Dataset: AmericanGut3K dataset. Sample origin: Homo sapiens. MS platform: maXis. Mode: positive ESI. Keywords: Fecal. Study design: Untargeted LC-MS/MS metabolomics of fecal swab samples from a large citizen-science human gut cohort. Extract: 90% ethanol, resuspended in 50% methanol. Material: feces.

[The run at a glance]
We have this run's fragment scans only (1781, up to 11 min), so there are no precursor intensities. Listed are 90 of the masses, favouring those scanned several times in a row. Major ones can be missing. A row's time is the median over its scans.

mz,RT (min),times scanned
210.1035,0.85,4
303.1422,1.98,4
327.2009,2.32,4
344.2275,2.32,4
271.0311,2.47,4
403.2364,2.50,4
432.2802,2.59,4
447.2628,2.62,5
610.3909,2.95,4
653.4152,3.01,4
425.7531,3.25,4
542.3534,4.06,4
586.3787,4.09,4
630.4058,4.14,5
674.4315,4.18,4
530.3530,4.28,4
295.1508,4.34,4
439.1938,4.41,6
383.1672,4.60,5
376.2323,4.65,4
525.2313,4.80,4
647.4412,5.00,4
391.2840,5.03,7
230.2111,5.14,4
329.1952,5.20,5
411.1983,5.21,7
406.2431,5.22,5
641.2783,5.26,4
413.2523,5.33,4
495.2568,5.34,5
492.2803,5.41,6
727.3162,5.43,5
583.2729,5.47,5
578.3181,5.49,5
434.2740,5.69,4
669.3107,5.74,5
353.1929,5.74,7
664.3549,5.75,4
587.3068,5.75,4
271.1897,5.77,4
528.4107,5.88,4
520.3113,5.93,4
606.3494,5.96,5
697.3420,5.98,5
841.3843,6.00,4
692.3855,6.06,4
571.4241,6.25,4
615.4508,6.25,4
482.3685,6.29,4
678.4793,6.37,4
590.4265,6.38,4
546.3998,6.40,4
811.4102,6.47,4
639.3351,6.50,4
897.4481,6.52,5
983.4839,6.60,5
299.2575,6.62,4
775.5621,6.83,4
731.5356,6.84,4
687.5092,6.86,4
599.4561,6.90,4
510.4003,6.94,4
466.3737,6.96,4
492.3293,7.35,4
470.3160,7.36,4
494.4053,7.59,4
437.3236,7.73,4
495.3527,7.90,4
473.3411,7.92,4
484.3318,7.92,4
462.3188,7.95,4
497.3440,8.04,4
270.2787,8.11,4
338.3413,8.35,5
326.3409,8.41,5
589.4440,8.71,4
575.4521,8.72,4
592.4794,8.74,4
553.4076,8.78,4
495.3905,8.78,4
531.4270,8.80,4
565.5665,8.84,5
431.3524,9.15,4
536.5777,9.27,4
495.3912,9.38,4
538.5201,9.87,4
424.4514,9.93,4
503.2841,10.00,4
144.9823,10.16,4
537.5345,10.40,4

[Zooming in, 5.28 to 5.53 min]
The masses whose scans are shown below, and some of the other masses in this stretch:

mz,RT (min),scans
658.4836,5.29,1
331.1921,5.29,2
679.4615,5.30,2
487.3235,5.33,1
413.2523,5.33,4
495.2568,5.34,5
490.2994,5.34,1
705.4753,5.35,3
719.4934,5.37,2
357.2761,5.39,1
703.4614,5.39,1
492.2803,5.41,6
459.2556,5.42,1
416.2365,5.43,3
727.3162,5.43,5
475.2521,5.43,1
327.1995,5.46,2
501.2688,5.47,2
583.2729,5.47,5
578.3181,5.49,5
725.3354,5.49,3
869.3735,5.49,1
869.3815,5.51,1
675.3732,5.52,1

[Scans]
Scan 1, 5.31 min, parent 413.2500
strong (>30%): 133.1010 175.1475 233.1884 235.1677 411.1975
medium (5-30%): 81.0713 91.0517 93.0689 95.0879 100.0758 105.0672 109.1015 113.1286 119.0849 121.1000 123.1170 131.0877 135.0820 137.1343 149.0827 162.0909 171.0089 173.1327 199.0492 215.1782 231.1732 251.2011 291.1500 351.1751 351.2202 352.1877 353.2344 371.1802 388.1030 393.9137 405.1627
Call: Low-mass fragments fit 173.1327 C13H17+, 123.1170 C9H15+, 119.0849 C9H11+, 109.1015 C8H13+, 100.0758 C5H10NO+, 93.0689 C7H9+. Formula: undetermined. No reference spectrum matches.

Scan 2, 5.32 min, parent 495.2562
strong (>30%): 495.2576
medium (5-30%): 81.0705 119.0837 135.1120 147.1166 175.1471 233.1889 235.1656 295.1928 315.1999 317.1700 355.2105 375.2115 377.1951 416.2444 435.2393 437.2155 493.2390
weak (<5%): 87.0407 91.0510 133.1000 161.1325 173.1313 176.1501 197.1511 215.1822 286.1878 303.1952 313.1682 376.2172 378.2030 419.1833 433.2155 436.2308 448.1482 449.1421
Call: Best ion formula, uncertain: C24H40NaO9+.
Assigned peaks:
- 81.0705: C6H9+
- 147.1166: C11H15+
- 161.1325: C12H17+
- 173.1313: C13H17+
- 175.1471: C13H19+
- 197.1511: C10H22NaO2+
- 233.1889: C16H25O+
- 235.1656: C13H24NaO2+
- 303.1952: C19H27O3+
- 317.1700: C17H26NaO4+
- 375.2115: C20H32NaO5+
- 378.2030: C21H30O6+•
- 435.2393: C24H35O7+
- 495.2576: precursor

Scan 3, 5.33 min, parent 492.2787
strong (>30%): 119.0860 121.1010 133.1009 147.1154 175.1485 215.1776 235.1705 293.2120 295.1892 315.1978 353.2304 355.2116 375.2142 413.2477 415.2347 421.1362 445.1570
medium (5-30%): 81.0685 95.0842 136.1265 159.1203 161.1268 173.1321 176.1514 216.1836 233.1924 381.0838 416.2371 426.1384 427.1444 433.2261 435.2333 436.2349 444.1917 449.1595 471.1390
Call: Composition C23H42NO10+; not identified further. This scan alone may not settle the call.

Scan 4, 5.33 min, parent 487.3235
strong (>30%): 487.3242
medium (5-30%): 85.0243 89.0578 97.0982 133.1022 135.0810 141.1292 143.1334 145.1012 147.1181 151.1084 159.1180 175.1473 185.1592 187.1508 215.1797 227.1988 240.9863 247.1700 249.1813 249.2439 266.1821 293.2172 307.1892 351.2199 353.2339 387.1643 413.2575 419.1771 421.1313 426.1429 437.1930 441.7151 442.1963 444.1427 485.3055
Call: Low-mass fragments fit 145.1012 C11H13+, 135.0810 C9H11O+. Formula: undetermined. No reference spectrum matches.

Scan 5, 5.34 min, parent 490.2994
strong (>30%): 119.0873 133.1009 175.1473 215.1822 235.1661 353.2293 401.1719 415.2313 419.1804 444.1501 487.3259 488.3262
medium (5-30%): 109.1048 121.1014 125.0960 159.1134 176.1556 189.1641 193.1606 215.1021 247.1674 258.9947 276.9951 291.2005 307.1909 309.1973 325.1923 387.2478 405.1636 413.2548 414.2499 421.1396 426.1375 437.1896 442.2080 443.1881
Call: Best ion formula, uncertain: C24H44NO9+. This scan alone may not settle the call. Some main peaks are unassigned, so the spectrum may be mixed.

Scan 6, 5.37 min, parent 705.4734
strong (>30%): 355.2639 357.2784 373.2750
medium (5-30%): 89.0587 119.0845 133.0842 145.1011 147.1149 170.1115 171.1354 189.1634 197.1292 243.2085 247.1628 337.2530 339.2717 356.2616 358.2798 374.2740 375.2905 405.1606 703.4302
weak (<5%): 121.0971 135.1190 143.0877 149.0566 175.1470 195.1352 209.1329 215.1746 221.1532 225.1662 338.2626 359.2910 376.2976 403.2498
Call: Low-mass fragments fit 145.1011 C11H13+, 119.0845 C9H11+, 89.0587 C4H9O2+. Formula: undetermined. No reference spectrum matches.

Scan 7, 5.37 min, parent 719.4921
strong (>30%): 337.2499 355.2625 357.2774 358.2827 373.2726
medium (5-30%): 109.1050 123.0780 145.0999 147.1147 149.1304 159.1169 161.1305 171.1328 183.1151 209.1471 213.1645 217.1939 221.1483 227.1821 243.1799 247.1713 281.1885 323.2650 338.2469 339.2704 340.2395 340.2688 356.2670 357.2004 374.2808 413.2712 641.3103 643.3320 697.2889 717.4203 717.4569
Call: Best ion formula, uncertain: C36H72NaO12+. This ion alone may not settle the call.
Assigned peaks:
- 123.0780: C6H12NaO+
- 145.0999: C11H13+
- 159.1169: C12H15+
- 213.1645: C16H21+
- 217.1939: C16H25+
- 355.2625: C24H35O2+
- 374.2808: C24H38O3+•
- 413.2712: C19H41O9+

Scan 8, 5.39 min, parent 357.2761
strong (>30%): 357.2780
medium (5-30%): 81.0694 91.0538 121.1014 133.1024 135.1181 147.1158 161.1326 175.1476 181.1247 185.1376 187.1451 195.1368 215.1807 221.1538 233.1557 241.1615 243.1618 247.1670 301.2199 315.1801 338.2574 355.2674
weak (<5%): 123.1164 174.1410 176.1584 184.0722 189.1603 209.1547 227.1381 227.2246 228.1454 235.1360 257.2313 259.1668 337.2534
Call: Best ion formula, uncertain: C22H38NaO2+.

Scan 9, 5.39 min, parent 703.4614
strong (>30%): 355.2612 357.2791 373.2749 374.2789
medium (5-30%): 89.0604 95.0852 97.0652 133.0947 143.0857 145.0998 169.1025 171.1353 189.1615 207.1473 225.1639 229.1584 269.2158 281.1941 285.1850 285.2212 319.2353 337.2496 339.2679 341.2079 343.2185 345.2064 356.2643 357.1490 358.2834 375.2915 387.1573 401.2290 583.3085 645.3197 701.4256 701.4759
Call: Low-mass fragments fit 143.0857 C11H11+, 97.0652 C6H9O+, 95.0852 C7H11+, 89.0604 C4H9O2+. Possible markers: 89.0604 (polyethylene glycol unit). Formula: undetermined. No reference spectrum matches.

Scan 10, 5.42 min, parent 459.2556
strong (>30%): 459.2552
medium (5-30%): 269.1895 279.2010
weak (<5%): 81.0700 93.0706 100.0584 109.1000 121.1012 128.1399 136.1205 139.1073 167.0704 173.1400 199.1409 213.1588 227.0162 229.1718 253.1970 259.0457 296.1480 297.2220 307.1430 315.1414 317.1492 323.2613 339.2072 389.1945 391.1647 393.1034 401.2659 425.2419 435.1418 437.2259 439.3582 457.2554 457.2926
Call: Composition C21H40NaO9+; not identified further. This ion alone may not settle the call.

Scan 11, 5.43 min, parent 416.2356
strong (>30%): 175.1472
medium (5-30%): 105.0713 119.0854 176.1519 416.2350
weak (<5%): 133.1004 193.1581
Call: [M+H]+ of C23H33N3O2S; best candidate, uncertain: Cc1cc(C(C)(C)C)cc(C)c1CN1CCN(c2ccc(S(N)(=O)=O)cc2)CC1.
Structure candidates for C23H33N3O2S [M+H]+, most likely first:
- Cc1cc(C(C)(C)C)cc(C)c1CN1CCN(c2ccc(S(N)(=O)=O)cc2)CC1: 53%
- other: 47%
Assigned peaks:
- 119.0854: C9H11+
- 175.1472: C13H19+
- 416.2350: precursor

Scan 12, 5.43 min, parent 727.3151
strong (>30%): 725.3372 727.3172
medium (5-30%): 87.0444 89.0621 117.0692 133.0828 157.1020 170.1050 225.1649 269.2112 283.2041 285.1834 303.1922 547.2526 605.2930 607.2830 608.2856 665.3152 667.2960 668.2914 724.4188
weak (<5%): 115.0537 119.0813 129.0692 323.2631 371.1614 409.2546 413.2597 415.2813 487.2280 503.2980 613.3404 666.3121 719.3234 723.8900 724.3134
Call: Best ion formula, uncertain: C33H52NaO16+.

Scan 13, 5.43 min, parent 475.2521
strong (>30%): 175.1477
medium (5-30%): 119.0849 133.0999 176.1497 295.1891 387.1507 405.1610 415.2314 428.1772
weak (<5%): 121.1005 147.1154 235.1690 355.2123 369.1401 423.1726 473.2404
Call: Best ion formula, uncertain: C23H39O10+. This ion alone may not settle the call.
Assigned peaks:
- 119.0849: C9H11+
- 121.1005: C9H13+
- 175.1477: C13H19+
- 295.1891: C17H27O4+
- 355.2123: C19H31O6+
- 415.2314: C21H35O8+ loss of C2H4O2

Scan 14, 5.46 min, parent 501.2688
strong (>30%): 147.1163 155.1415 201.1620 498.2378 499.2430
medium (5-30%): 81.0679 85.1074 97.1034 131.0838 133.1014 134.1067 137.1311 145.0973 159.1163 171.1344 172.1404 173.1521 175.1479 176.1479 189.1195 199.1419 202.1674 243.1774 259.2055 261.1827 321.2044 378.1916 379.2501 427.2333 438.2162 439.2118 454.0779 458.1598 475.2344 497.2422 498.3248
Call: Best ion formula, uncertain: C25H41O10+. This scan alone may not settle the call. Some main peaks are unassigned, so the spectrum may be mixed.

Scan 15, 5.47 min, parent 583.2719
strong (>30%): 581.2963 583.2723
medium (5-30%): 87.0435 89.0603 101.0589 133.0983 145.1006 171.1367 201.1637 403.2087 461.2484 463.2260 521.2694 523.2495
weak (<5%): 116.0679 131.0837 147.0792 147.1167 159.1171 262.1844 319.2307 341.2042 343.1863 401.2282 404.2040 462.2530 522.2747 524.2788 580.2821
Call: Best ion formula, uncertain: C27H44NaO12+. This scan alone may not settle the call.

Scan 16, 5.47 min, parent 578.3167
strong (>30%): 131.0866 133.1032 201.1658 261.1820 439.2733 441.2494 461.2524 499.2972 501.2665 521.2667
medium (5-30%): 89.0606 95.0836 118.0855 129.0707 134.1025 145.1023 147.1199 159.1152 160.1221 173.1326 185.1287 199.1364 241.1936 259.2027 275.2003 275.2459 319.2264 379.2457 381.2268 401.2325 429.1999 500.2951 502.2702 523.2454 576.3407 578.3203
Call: Best ion formula, uncertain: C27H48NO12+. This scan alone may not settle the call.

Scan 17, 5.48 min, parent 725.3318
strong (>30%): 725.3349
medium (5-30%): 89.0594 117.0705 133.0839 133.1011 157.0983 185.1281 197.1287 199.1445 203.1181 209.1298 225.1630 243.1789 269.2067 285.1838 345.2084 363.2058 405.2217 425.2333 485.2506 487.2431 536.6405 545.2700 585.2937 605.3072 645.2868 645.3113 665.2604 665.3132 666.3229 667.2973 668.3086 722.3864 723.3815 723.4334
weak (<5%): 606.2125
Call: Best ion formula, uncertain: C34H54NaO15+. This scan alone may not settle the call.
Assigned peaks:
- 89.0594: C4H9O2+
- 117.0705: C9H9+
- 225.1630: C17H21+
- 269.2067: C14H30NaO3+
- 285.1838: C19H25O2+
- 405.2217: C21H34NaO6+
- 485.2506: C26H38NaO7+
- 545.2700: C28H42NaO9+
- 665.3132: C32H50NaO13+ loss of C2H4O2
- 725.3349: precursor

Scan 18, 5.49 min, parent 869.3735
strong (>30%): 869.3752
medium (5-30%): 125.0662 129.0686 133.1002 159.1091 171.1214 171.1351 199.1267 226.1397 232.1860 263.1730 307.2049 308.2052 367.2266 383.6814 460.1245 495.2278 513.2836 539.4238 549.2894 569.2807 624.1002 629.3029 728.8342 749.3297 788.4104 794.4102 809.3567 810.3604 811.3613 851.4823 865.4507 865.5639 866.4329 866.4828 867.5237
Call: Best ion formula, uncertain: C40H62NaO19+. This scan alone may not settle the call.

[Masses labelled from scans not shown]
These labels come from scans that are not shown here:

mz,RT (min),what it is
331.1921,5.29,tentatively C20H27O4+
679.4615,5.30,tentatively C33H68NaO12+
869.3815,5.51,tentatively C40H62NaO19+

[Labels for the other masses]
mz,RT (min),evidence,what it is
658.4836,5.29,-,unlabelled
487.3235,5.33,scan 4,unlabelled
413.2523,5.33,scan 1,unlabelled
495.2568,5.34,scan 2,tentatively C24H40NaO9+
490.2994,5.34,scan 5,tentatively C24H44NO9+ (the spectrum may be mixed)
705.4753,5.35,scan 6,unlabelled
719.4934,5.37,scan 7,"tentatively C36H72NaO12+, in a PEG-type series, so probably a contaminant"
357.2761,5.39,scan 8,tentatively C22H38NaO2+
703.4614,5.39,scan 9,unlabelled
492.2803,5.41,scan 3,probably C23H42NO10+
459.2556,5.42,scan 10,probably C21H40NaO9+
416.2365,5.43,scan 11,"tentatively Cc1cc(C(C)(C)C)cc(C)c1CN1CCN(c2ccc(S(N)(=O)=O)cc2)CC1, C23H33N3O2S [M+H]+"
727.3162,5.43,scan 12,tentatively C33H52NaO16+
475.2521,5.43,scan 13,tentatively C23H39O10+
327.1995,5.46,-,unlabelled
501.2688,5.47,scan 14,tentatively C25H41O10+ (the spectrum may be mixed)
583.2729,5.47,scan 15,tentatively C27H44NaO12+
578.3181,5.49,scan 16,tentatively C27H48NO12+
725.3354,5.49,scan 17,tentatively C34H54NaO15+
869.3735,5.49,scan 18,tentatively C40H62NaO19+
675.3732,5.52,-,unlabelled